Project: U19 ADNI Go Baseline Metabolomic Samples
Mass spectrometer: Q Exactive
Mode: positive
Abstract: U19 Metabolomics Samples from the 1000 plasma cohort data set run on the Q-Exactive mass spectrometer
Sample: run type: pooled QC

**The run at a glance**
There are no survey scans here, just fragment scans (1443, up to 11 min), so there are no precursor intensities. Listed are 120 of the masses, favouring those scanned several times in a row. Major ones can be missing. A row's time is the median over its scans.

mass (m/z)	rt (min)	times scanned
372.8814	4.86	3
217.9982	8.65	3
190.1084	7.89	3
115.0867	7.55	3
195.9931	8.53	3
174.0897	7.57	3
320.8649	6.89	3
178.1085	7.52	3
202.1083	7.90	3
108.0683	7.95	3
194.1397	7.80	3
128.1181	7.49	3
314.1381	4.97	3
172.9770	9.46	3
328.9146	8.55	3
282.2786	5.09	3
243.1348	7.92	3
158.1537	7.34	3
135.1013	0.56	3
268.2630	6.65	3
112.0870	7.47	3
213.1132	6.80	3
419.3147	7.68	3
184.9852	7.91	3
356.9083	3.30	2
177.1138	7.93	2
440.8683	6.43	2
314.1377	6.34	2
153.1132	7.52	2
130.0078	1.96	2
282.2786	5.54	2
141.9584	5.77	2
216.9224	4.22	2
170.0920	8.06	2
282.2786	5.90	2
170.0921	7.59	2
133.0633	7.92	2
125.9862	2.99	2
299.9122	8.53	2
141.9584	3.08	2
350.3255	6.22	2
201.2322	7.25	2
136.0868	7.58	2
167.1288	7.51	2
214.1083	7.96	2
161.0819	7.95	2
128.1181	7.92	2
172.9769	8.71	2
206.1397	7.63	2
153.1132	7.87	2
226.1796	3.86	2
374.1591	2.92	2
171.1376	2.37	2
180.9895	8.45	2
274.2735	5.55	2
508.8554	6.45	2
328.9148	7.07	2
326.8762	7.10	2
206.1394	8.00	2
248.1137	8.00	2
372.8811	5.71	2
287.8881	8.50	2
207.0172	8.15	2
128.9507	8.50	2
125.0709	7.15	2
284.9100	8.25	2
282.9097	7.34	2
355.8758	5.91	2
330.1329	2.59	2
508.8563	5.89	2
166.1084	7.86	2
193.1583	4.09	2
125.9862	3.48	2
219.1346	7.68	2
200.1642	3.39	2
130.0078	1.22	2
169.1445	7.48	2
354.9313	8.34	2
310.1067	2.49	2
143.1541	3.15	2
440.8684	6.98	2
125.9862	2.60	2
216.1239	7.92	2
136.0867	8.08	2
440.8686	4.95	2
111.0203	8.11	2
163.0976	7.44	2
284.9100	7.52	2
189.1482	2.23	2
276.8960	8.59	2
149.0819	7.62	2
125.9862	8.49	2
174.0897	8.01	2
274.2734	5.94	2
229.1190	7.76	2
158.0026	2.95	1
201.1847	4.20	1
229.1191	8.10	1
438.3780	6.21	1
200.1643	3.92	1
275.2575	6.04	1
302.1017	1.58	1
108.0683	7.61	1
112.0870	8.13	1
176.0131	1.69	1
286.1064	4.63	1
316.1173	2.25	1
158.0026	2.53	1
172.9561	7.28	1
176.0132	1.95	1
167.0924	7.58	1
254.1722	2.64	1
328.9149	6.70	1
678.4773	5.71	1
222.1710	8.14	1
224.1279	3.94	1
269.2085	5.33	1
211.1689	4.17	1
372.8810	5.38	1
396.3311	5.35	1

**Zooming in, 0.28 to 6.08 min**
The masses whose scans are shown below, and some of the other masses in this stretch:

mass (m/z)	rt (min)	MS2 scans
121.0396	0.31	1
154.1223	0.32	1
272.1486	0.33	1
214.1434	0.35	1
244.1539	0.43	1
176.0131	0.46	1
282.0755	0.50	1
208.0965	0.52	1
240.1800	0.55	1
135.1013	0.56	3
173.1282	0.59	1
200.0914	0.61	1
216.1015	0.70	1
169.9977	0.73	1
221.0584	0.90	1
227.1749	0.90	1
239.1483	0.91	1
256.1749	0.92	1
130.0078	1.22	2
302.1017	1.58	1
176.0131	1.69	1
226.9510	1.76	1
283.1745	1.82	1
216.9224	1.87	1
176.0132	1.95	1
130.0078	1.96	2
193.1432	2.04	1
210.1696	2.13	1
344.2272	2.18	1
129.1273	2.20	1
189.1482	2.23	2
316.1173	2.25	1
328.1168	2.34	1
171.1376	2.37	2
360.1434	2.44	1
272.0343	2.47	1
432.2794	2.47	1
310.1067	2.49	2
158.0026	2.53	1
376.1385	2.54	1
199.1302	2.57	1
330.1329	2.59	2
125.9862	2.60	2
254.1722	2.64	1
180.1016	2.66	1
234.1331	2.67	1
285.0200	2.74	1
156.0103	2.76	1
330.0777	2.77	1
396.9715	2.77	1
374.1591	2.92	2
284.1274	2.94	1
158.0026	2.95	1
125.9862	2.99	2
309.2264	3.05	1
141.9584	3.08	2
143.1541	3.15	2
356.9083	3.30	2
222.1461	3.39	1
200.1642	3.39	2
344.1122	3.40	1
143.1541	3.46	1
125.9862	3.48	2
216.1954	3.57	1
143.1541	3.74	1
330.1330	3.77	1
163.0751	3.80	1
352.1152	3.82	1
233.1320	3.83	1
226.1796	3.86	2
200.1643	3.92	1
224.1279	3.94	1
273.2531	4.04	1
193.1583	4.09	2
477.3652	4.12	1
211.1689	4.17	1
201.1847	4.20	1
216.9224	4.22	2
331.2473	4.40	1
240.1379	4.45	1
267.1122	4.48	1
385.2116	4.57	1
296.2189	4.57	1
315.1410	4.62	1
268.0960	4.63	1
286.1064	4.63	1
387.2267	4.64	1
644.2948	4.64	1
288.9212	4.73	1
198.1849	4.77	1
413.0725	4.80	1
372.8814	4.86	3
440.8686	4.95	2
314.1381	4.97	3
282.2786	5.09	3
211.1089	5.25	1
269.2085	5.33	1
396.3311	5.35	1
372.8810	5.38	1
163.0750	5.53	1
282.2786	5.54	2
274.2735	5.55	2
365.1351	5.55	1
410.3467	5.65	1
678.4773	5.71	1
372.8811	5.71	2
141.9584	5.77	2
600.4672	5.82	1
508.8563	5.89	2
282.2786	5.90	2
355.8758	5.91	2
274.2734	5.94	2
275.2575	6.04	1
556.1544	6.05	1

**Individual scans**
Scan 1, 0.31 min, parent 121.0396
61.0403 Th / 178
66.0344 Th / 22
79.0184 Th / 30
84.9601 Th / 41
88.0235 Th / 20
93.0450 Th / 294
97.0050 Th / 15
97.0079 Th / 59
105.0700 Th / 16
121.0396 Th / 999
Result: [M+H-H2O]+ of C6H6N2O2; best candidate, uncertain: Urocanic acid, O=C(O)C=Cc1cnc[nH]1. Estimated probability 0.63.
Chance of each structure for C6H6N2O2 [M+H-H2O]+: 63% Urocanic acid, O=C(O)C=Cc1cnc[nH]1; 37% other
Peak assignments: 121.0396 C6H5N2O+ (precursor); 93.0450 C5H5N2+ (CO lost); 79.0184 C5H3O+ (CH2N2 lost); 66.0344 C4H4N+ (C2HNO lost)

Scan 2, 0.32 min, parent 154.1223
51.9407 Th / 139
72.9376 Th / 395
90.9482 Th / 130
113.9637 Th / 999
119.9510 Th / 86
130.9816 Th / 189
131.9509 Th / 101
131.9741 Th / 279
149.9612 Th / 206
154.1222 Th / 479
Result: The ion is C9H16NO+. Possibly formed in the source. Much of the strong signal is not assigned to this ion.

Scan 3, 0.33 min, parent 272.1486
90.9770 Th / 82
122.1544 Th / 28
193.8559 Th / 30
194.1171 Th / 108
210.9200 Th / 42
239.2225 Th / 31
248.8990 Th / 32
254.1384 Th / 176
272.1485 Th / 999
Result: Ion formula probably C13H22NO5+. A better scan would help confirm this. Estimated probability 0.72.
Peak assignments: 272.1485 C13H22NO5+ (precursor); 254.1384 C13H20NO4+ (H2O lost); 194.1171 C11H16NO2+ (C2H6O3 lost)

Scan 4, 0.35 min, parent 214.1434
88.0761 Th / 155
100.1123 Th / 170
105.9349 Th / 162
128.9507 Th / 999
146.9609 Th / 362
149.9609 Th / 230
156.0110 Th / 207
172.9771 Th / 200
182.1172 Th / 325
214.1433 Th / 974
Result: Ion formula probably C11H20NO3+. Much of the strong signal is not assigned to this ion.

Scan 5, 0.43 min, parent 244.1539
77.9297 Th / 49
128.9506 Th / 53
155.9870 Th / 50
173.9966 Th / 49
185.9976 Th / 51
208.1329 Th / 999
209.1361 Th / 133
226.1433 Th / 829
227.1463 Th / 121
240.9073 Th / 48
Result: The ion is C12H22NO4+. Estimated probability 0.99.
Peak assignments: 226.1433 C12H20NO3+ (H2O lost); 208.1329 C12H18NO2+ (2 H2O lost)

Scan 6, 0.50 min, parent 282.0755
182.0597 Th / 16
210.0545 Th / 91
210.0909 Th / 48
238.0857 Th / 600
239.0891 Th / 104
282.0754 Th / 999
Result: The ion is C16H12NO4+. Estimated probability 0.98.
Peak assignments: 282.0754 C16H12NO4+ (precursor); 238.0857 C15H12NO2+ (CO2 lost); 210.0909 C14H12NO+ (C2O3 lost); 210.0545 C13H8NO2+ (C3H4O2 lost)

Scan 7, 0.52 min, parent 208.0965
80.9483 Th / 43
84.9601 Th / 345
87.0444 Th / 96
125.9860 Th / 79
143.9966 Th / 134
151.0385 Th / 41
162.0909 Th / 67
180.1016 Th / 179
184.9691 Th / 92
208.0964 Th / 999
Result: Ion formula probably C11H14NO3+. A better scan would help confirm this.

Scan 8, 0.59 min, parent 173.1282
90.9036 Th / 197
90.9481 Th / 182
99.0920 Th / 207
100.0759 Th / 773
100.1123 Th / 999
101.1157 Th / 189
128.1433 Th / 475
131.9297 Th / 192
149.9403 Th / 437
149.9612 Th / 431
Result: Likely formula C8H16N2O2 ([M+H]+, ion C8H17N2O2+). Much of the strong signal is not assigned to this ion.

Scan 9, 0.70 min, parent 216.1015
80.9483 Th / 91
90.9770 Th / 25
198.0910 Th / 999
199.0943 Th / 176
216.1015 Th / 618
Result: Likely formula C13H13NO2 ([M+H]+, ion C13H14NO2+). Estimated probability 0.94.
Peak assignments: 216.1015 C13H14NO2+ (precursor); 198.0910 C13H12NO+ (H2O lost)

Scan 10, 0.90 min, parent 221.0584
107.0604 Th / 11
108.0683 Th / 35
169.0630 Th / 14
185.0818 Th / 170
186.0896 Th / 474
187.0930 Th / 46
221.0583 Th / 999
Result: Likely formula C10H9ClN4 ([M+H]+, ion C10H10ClN4+). Estimated probability 0.98.
Chance of each structure for C10H9ClN4 [M+H]+: 15% 4-N-(6-chloropyridazin-3-yl)benzene-1,4-diamine, Nc1ccc(Nc2ccc(Cl)nn2)cc1; 4% 4-N-(5-chloropyrimidin-2-yl)benzene-1,4-diamine, Nc1ccc(Nc2ncc(Cl)cn2)cc1; 3% Nc1ccc(Nc2nccc(Cl)n2)cc1 (in silico); 78% other
Peak assignments: 221.0583 C10H10ClN4+ (precursor); 186.0896 C10H10N4+•; 185.0818 C10H9N4+ (HCl lost)

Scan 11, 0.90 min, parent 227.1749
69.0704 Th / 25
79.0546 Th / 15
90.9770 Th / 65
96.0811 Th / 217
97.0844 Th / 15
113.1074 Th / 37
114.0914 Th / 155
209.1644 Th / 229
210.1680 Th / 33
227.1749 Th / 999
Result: The ion is C12H23N2O2+. Estimated probability 0.99.
Peak assignments: 227.1749 C12H23N2O2+ (precursor); 209.1644 C12H21N2O+ (H2O lost); 114.0914 C6H12NO+ (C6H11NO lost); 113.1074 C6H13N2+ (C6H10O2 lost); 96.0811 C6H10N+ (C6H13NO2 lost); 79.0546 C6H7+ (C6H16N2O2 lost); 69.0704 C5H9+ (C7H14N2O2 lost)

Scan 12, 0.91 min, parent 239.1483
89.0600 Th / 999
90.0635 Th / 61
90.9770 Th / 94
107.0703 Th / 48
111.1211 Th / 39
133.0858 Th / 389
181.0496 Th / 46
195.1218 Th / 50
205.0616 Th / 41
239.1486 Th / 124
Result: Likely pentaethylene glycol, OCCOCCOCCOCCOCCO (C10H22O6, [M+H]+). Estimated probability 0.83. Likely class: Organooxygen compounds. A better scan would help confirm this.
Chance of each structure for C10H22O6 [M+H]+: 83% pentaethylene glycol, OCCOCCOCCOCCOCCO; 17% other
Peak assignments: 239.1486 C10H23O6+ (precursor); 195.1218 C8H19O5+ (C2H4O lost); 133.0858 C6H13O3+ (C4H10O3 lost); 107.0703 C4H11O3+ (C6H12O3 lost); 89.0600 C4H9O2+ (C6H14O4 lost)

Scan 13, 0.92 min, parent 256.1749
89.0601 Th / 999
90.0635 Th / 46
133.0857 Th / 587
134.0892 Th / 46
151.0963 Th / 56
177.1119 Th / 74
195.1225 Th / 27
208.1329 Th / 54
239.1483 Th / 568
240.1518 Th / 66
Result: Elutes with scan 12, and together they fit one molecule, C10H22O6, as [M+H]+ there and [M+NH4]+ here. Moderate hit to pentaethylene glycol, OCCOCCOCCOCCOCCO; C10H22O6 as [M+NH4]+. The formula is firmer than the structure.
Peak assignments: 177.1119 C8H17O4+; 133.0857 C6H13O3+; 89.0601 C4H9O2+

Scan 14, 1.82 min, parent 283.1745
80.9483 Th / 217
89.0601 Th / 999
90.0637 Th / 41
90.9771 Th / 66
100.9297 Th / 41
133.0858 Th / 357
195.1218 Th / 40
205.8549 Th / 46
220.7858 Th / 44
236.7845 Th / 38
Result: Hexaethylene glycol, OCCOCCOCCOCCOCCOCCO; C12H26O7, [M+H]+. No standard was run. Estimated probability 0.94. Likely class: Organooxygen compounds.
Chance of each structure for C12H26O7 [M+H]+: 94% Hexaethylene glycol, OCCOCCOCCOCCOCCOCCO; 6% other
Peak assignments: 195.1218 C8H19O5+ (C4H8O2 lost); 133.0858 C6H13O3+ (C6H14O4 lost); 89.0601 C4H9O2+ (C8H18O5 lost)

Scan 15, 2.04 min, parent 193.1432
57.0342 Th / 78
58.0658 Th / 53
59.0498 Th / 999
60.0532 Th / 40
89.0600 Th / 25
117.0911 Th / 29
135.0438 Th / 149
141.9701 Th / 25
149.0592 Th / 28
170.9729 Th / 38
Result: Likely formula C9H20O4 ([M+H]+, ion C9H21O4+). Estimated probability 0.98. Likely class: Organooxygen compounds.
Chance of each structure for C9H20O4 [M+H]+: 34% 2-[2-(2-hydroxypropoxy)propoxy]propan-1-ol, CC(O)COC(C)COC(C)CO; 28% 3-[3-(3-hydroxypropoxy)propoxy]propan-1-ol, OCCCOCCCOCCCO; 5% 1-[2-(2-hydroxypropoxy)propoxy]propan-2-ol, CC(O)COCC(C)OCC(C)O; 33% other
Peak assignments: 59.0498 C3H7O+ (C6H14O3 lost); 57.0342 C3H5O+

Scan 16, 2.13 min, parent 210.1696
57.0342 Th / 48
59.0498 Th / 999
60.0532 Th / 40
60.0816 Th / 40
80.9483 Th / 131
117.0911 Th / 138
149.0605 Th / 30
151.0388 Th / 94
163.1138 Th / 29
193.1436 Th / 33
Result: Likely formula C9H20O4 ([M+NH4]+, ion C9H24NO4+). Estimated probability 0.98. Likely class: Organooxygen compounds.
Chance of each structure for C9H20O4 [M+NH4]+: 23% 2-[2-(2-hydroxypropoxy)propoxy]propan-1-ol, CC(O)COC(C)COC(C)CO; 9% 3-[3-(3-hydroxypropoxy)propoxy]propan-1-ol, OCCCOCCCOCCCO; 3% 1-[2-(2-hydroxypropoxy)propoxy]propan-2-ol, CC(O)COCC(C)OCC(C)O; 65% other
Peak assignments: 117.0911 C6H13O2+; 59.0498 C3H7O+; 57.0342 C3H5O+

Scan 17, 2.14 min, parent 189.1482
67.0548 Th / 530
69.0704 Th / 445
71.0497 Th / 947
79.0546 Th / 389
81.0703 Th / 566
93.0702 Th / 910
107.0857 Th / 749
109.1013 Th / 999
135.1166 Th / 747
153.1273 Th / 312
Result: Likely formula C10H20O3 ([M+H]+, ion C10H21O3+). Estimated probability 0.95.
Peak assignments: 153.1273 C10H17O+ (2 H2O lost); 135.1166 C10H15+ (3 H2O lost); 109.1013 C8H13+; 107.0857 C8H11+; 93.0702 C7H9+; 81.0703 C6H9+; 79.0546 C6H7+; 71.0497 C4H7O+ (C6H14O2 lost); 69.0704 C5H9+ (C5H12O3 lost); 67.0548 C5H7+

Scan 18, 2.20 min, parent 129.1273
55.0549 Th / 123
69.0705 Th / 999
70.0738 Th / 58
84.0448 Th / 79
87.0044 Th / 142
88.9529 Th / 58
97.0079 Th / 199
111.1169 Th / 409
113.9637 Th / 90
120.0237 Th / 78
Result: Likely formula C8H16O ([M+H]+, ion C8H17O+). Estimated probability 0.92.
Peak assignments: 111.1169 C8H15+ (H2O lost); 69.0705 C5H9+ (C3H8O lost); 55.0549 C4H7+ (C4H10O lost)

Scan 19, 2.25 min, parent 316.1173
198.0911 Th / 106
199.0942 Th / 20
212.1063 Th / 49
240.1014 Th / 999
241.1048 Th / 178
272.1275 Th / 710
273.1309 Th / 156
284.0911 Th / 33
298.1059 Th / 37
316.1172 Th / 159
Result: Ion formula probably C17H18NO5+. Estimated probability 0.52.
Peak assignments: 316.1172 C17H18NO5+ (precursor); 272.1275 C16H18NO3+ (CO2 lost); 240.1014 C15H14NO2+ (C2H4O3 lost); 212.1063 C14H14NO+ (C3H4O4 lost); 198.0911 C13H12NO+ (C4H6O4 lost)

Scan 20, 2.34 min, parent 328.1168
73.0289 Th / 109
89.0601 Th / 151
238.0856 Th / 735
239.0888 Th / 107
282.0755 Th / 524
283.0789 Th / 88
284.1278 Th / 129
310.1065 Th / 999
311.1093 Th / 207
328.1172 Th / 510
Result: Likely formula C18H17NO5 ([M+H]+, ion C18H18NO5+). Estimated probability 0.96.
Peak assignments: 328.1172 C18H18NO5+ (precursor); 284.1278 C17H18NO3+ (CO2 lost); 282.0755 C16H12NO4+ (C2H6O lost); 238.0856 C15H12NO2+ (C3H6O3 lost); 73.0289 C3H5O2+

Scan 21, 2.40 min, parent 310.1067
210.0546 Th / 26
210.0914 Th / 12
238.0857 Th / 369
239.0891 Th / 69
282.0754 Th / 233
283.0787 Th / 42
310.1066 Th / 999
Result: Ion formula probably C18H16NO4+. Estimated probability 0.58.
Peak assignments: 310.1066 C18H16NO4+ (precursor); 282.0754 C16H12NO4+ (C2H4 lost); 238.0857 C15H12NO2+ (C3H4O2 lost); 210.0546 C13H8NO2+ (C5H8O2 lost)

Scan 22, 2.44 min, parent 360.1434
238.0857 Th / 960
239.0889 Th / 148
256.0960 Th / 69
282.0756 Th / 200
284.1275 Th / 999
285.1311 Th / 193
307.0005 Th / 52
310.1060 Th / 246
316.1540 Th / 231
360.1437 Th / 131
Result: Likely formula C19H21NO6 ([M+H]+, ion C19H22NO6+). Estimated probability 0.95.
Peak assignments: 360.1437 C19H22NO6+ (precursor); 316.1540 C18H22NO4+ (CO2 lost); 284.1275 C17H18NO3+ (C2H4O3 lost); 282.0756 C16H12NO4+; 256.0960 C15H14NO3+ (C4H8O3 lost); 238.0857 C15H12NO2+ (C4H10O4 lost)

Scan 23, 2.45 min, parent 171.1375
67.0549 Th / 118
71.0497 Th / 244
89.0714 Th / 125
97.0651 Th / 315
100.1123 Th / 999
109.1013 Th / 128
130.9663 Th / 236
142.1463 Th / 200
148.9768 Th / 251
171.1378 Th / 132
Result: Likely formula C10H18O2 ([M+H]+, ion C10H19O2+). Much of the strong signal is not assigned to this ion.

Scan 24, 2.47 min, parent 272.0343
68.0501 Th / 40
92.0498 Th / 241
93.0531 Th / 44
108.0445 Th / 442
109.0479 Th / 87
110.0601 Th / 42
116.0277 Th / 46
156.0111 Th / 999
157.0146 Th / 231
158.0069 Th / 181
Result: Ion formula probably C12H11NNaO3S+. Estimated probability 0.69.
Chance of each structure for C12H11NO3S [M+Na]+: 42% phenyl 4-aminobenzenesulfonate, Nc1ccc(S(=O)(=O)Oc2ccccc2)cc1; 58% other
Peak assignments: 156.0111 C6H6NO2S+ (C6H5NaO lost); 110.0601 C6H8NO+ (C6H3NaO2S lost); 108.0445 C6H6NO+ (C6H5NaO2S lost); 92.0498 C6H6N+ (C6H5NaO3S lost)

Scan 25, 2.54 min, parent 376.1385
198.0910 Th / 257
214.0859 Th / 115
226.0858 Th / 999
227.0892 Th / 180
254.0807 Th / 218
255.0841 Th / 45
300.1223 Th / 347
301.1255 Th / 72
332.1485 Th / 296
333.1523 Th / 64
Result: The ion is C19H22NO7+. Estimated probability 0.99.
Peak assignments: 332.1485 C18H22NO5+ (CO2 lost); 300.1223 C17H18NO4+ (C2H4O3 lost); 254.0807 C15H12NO3+ (C4H10O4 lost); 226.0858 C14H12NO2+ (C5H10O5 lost); 214.0859 C13H12NO2+ (C6H10O5 lost); 198.0910 C13H12NO+ (C6H10O6 lost)

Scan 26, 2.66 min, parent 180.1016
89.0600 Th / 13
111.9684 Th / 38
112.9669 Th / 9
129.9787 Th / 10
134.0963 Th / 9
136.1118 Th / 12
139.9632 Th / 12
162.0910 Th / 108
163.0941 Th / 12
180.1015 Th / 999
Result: Likely formula C10H13NO2 ([M+H]+, ion C10H14NO2+). Estimated probability 0.94.
Peak assignments: 180.1015 C10H14NO2+ (precursor); 162.0910 C10H12NO+ (H2O lost); 136.1118 C9H14N+ (CO2 lost); 134.0963 C9H12N+ (CH2O2 lost)

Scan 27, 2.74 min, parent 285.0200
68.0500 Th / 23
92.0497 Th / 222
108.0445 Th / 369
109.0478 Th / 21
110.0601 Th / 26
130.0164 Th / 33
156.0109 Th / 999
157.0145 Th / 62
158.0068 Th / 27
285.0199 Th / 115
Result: Level 2: Sulfachloropyridazine | C10H9ClN4O2S | [M+H]+ | Nc1ccc(S(=O)(=O)Nc2ccc(Cl)nn2)cc1 The spectrum does not separate it from Sulfaclozine (Nc1ccc(S(=O)(=O)Nc2cncc(Cl)n2)cc1). Belongs to Benzene and substituted derivatives.
Peak assignments: 285.0199 C10H10ClN4O2S+ (precursor); 156.0109 C6H6NO2S+ (C4H4ClN3 lost); 130.0164 C4H5ClN3+ (C6H5NO2S lost); 110.0601 C6H8NO+ (C4H2ClN3OS lost); 108.0445 C6H6NO+ (C4H4ClN3OS lost); 92.0497 C6H6N+ (C4H4ClN3O2S lost); 68.0500 C4H6N+

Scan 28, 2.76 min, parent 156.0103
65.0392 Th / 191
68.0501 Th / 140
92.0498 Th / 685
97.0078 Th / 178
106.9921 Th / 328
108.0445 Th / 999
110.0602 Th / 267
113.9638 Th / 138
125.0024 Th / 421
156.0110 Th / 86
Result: Mass differences fit C3H6 to 113.9638. Small ions: 108.0445 C6H6NO+, 92.0498 C6H6N+.

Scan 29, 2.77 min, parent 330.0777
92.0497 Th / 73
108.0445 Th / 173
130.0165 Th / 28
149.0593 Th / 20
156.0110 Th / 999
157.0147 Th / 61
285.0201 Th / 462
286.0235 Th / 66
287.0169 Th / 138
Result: Mass differences fit C2H7N to 285.0201. Small ions: 108.0445 C6H6NO+, 92.0497 C6H6N+.

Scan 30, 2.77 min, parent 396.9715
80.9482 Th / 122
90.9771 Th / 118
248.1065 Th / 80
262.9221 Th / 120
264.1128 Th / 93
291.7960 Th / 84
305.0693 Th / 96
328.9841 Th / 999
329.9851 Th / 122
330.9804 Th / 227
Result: Reads as inorganic or metal-containing ion. Estimated probability 0.80.

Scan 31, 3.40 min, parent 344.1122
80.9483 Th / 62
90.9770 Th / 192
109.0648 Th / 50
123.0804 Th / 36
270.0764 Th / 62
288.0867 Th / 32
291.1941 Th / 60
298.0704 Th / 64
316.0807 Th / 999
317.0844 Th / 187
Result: Ion formula probably C18H18NO6+. Another ion of the same compound would help confirm this. Estimated probability 0.58.
Peak assignments: 316.0807 C16H14NO6+ (C2H4 lost); 298.0704 C16H12NO5+ (C2H6O lost); 270.0764 C15H12NO4+ (C3H6O2 lost); 109.0648 C7H9O+

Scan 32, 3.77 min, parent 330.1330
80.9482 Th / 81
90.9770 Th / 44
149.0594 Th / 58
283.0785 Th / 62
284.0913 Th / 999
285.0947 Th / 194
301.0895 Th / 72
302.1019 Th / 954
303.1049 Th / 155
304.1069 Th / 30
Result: Likely formula C18H19NO5 ([M+H]+, ion C18H20NO5+). A better scan would help confirm this. Estimated probability 0.92.
Peak assignments: 302.1019 C16H16NO5+ (C2H4 lost); 284.0913 C16H14NO4+ (C2H6O lost); 149.0594 C9H9O2+ (C9H11NO3 lost)

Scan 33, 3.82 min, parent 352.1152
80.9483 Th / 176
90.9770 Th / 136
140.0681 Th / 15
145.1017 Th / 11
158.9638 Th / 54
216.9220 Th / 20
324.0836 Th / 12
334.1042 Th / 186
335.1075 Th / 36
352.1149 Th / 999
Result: Comes out with scan 32, and the two masses fit one molecule, C18H19NO5, as [M+H]+ there and [M+Na]+ here. So this ion is probably C18H19NNaO5+.

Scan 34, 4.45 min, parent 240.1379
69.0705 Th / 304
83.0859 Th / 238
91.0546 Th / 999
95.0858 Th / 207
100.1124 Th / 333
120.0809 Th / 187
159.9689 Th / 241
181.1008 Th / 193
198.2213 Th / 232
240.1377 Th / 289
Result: Likely formula C16H17NO ([M+H]+, ion C16H18NO+). Estimated probability 0.80.
Chance of each structure for C16H17NO [M+H]+: 34% N,N-dibenzylacetamide, CC(=O)N(Cc1ccccc1)Cc1ccccc1; 66% other
Peak assignments: 240.1377 C16H18NO+ (precursor); 181.1008 C14H13+ (C2H5NO lost); 120.0809 C8H10N+ (C8H8O lost); 95.0858 C7H11+ (C9H7NO lost); 91.0546 C7H7+ (C9H11NO lost); 83.0859 C6H11+ (C10H7NO lost); 69.0705 C5H9+ (C11H9NO lost)

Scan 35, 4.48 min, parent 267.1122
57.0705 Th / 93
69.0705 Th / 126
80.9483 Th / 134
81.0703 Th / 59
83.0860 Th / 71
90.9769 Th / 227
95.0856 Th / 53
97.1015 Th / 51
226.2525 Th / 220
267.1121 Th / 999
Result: Small ions: 97.1015 C7H13+, 95.0856 C7H11+, 83.0860 C6H11+, 81.0703 C6H9+.

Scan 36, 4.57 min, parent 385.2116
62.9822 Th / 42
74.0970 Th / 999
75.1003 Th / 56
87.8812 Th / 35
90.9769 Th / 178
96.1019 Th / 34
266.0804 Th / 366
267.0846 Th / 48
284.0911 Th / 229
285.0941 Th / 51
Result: Ion formula probably C22H29N2O4+. Estimated probability 0.59.
Peak assignments: 284.0911 C16H14NO4+ (C6H15N lost); 74.0970 C4H12N+

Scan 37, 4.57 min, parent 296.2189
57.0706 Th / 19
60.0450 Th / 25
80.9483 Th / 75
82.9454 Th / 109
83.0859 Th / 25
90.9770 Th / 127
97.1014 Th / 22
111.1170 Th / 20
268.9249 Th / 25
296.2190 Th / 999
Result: Small ions: 111.1170 C8H15+, 97.1014 C7H13+, 83.0859 C6H11+.

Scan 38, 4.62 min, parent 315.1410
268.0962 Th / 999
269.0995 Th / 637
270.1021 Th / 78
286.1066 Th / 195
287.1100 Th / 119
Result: [M+H]+ of C18H19NO4; best candidate, uncertain: Coumarin 314, CCOC(=O)c1cc2cc3c4c(c2oc1=O)CCCN4CCC3. The selected precursor is its M+1 isotope peak. Estimated probability 0.66.

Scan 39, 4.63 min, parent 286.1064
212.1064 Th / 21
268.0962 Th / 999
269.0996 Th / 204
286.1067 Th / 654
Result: Likely Coumarin 343, O=C(O)c1cc2cc3c4c(c2oc1=O)CCCN4CCC3 (C16H15NO4, [M+H]+). Estimated probability 0.75. Likely class: Coumarins and derivatives.
Chance of each structure for C16H15NO4 [M+H]+: 75% Coumarin 343, O=C(O)c1cc2cc3c4c(c2oc1=O)CCCN4CCC3; 25% other
Peak assignments: 286.1067 C16H16NO4+ (precursor); 268.0962 C16H14NO3+ (H2O lost)

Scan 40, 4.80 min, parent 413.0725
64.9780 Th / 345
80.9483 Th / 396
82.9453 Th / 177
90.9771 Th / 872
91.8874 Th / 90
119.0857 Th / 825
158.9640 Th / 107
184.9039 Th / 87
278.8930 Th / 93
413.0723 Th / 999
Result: Reads as inorganic or metal-containing ion. Estimated probability 0.80.

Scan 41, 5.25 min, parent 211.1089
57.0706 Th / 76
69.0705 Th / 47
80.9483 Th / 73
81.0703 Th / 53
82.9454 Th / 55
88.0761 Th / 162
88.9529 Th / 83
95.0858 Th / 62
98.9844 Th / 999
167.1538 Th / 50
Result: [M+H]+ of C8H19O4P; best candidate, uncertain: Di-n-butyl phosphate, CCCCOP(=O)(O)OCCCC. Estimated probability 0.60. Likely class: Organic phosphoric acids and derivatives.
Chance of each structure for C8H19O4P [M+H]+: 60% Di-n-butyl phosphate, CCCCOP(=O)(O)OCCCC; 3% Octyl dihydrogen phosphate, CCCCCCCCOP(=O)(O)O; 37% other
Peak assignments: 98.9844 H4O4P+ (C8H16 lost); 95.0858 C7H11+; 81.0703 C6H9+; 69.0705 C5H9+; 57.0706 C4H9+ (C4H11O4P lost)

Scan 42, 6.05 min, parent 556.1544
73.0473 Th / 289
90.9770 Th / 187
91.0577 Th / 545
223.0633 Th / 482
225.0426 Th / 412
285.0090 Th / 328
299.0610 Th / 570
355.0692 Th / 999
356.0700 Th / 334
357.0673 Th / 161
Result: Reads as siloxane background ion. Estimated probability 0.95.

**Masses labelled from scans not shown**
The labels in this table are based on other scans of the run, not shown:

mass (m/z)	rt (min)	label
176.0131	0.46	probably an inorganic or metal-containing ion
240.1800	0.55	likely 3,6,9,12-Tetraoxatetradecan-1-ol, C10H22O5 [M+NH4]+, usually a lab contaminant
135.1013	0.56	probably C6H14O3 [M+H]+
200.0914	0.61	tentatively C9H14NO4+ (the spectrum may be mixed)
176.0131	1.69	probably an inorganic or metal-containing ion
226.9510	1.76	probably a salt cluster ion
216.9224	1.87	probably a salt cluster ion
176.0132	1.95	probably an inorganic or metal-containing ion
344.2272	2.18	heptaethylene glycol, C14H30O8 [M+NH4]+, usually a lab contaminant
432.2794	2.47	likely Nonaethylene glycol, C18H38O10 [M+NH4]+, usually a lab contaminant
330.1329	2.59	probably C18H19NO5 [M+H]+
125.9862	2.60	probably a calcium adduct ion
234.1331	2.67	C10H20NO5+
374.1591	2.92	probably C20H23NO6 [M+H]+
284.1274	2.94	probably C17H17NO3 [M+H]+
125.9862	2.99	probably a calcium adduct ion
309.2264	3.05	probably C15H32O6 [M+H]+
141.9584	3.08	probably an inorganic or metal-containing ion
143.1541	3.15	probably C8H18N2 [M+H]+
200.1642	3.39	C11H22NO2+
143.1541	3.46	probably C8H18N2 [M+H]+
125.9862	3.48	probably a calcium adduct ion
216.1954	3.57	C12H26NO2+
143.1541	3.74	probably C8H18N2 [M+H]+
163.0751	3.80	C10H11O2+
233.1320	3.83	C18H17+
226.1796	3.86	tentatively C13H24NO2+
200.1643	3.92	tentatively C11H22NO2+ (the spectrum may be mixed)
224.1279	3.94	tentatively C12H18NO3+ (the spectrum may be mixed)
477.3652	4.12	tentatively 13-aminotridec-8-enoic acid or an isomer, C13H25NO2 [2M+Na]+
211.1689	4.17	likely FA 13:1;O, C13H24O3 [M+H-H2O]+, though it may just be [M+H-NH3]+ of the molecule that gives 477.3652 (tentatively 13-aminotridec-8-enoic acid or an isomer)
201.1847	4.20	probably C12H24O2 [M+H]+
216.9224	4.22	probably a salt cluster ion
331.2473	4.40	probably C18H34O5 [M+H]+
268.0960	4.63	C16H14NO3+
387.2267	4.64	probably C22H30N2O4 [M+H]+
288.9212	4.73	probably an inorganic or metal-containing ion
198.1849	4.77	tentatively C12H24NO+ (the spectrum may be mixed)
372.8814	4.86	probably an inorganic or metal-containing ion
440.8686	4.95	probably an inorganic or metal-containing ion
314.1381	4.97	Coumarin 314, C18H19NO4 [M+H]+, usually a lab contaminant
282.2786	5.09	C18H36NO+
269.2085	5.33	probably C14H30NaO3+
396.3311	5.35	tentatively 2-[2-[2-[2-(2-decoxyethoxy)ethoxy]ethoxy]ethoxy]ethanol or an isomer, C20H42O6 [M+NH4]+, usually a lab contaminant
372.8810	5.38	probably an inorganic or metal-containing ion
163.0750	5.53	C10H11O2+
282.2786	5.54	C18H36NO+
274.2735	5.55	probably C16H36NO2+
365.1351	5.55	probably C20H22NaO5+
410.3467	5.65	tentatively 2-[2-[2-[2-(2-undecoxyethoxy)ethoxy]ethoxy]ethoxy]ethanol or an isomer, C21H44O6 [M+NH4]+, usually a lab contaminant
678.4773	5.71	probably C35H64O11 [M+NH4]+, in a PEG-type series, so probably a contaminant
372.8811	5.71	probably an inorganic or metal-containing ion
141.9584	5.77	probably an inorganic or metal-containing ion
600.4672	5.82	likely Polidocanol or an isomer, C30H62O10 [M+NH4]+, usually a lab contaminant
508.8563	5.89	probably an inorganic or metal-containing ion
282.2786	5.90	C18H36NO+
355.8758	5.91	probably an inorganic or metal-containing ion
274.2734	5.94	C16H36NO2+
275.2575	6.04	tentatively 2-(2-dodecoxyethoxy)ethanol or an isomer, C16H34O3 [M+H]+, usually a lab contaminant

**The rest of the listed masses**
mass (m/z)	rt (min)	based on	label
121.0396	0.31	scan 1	tentatively Urocanic acid, C6H6N2O2 [M+H-H2O]+
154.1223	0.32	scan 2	probably C9H16NO+ (the spectrum may be mixed)
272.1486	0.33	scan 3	tentatively C13H22NO5+
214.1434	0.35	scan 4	tentatively C11H20NO3+ (the spectrum may be mixed)
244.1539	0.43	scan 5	C12H22NO4+
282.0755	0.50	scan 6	C16H12NO4+
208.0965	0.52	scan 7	tentatively C11H14NO3+
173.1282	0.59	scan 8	probably C8H16N2O2 [M+H]+ (the spectrum may be mixed)
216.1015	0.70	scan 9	probably C13H13NO2 [M+H]+
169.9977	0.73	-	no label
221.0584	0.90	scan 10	probably C10H9ClN4 [M+H]+
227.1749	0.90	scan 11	C12H23N2O2+
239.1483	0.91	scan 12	likely pentaethylene glycol, C10H22O6 [M+H]+, usually a lab contaminant
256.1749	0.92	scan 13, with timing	probably [M+NH4]+ of the molecule that gives 239.1483 (likely pentaethylene glycol), usually a lab contaminant
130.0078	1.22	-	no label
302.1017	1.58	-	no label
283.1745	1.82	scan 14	Hexaethylene glycol, C12H26O7 [M+H]+, usually a lab contaminant
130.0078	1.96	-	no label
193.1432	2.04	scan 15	probably C9H20O4 [M+H]+
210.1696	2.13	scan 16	probably C9H20O4 [M+NH4]+
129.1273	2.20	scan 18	probably C8H16O [M+H]+
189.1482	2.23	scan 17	probably C10H20O3 [M+H]+
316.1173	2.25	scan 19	tentatively C17H18NO5+
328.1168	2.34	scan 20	probably C18H17NO5 [M+H]+
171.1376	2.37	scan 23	probably C10H18O2 [M+H]+ (the spectrum may be mixed)
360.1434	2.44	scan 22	probably C19H21NO6 [M+H]+
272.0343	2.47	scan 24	tentatively C12H11NNaO3S+
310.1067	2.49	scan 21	tentatively C18H16NO4+
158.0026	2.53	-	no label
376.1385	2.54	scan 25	C19H22NO7+
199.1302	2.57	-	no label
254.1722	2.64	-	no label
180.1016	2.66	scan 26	probably C10H13NO2 [M+H]+
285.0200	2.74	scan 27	putatively Sulfachloropyridazine or an isomer, C10H9ClN4O2S [M+H]+, often an added standard
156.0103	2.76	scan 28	no label
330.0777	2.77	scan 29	no label
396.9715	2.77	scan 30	probably an inorganic or metal-containing ion
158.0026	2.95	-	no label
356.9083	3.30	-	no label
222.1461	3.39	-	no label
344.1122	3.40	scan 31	tentatively C18H18NO6+
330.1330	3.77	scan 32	probably C18H19NO5 [M+H]+
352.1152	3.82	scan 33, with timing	probably [M+Na]+ of the molecule that gives 330.1330 (C18H19NO5)
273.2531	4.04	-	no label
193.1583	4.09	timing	probably [M+H-2H2O]+ of the molecule that gives 211.1689 (likely FA 13:1;O)
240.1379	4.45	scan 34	probably C16H17NO [M+H]+
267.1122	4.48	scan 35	no label
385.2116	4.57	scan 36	tentatively C22H29N2O4+
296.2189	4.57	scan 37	no label
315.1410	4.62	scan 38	perhaps an isotope peak of C18H20NO4+
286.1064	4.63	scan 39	likely Coumarin 343, C16H15NO4 [M+H]+, usually a lab contaminant
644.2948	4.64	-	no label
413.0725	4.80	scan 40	probably an inorganic or metal-containing ion
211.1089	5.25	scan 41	tentatively Di-n-butyl phosphate, C8H19O4P [M+H]+, usually a lab contaminant
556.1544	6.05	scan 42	probably a siloxane background ion

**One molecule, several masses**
- At 0.91 min, 2 masses probably come from one molecule, likely pentaethylene glycol (C10H22O6), usually a lab contaminant: 239.1483 [M+H]+ and 256.1749 [M+NH4]+.
- At 3.77 min, 2 masses probably come from one molecule, C18H19NO5: 330.1330 [M+H]+ and 352.1152 [M+Na]+.
- At 4.17 min, 2 masses probably come from one molecule, likely FA 13:1;O (C13H24O3): 211.1689 [M+H-H2O]+ and 193.1583 [M+H-2H2O]+.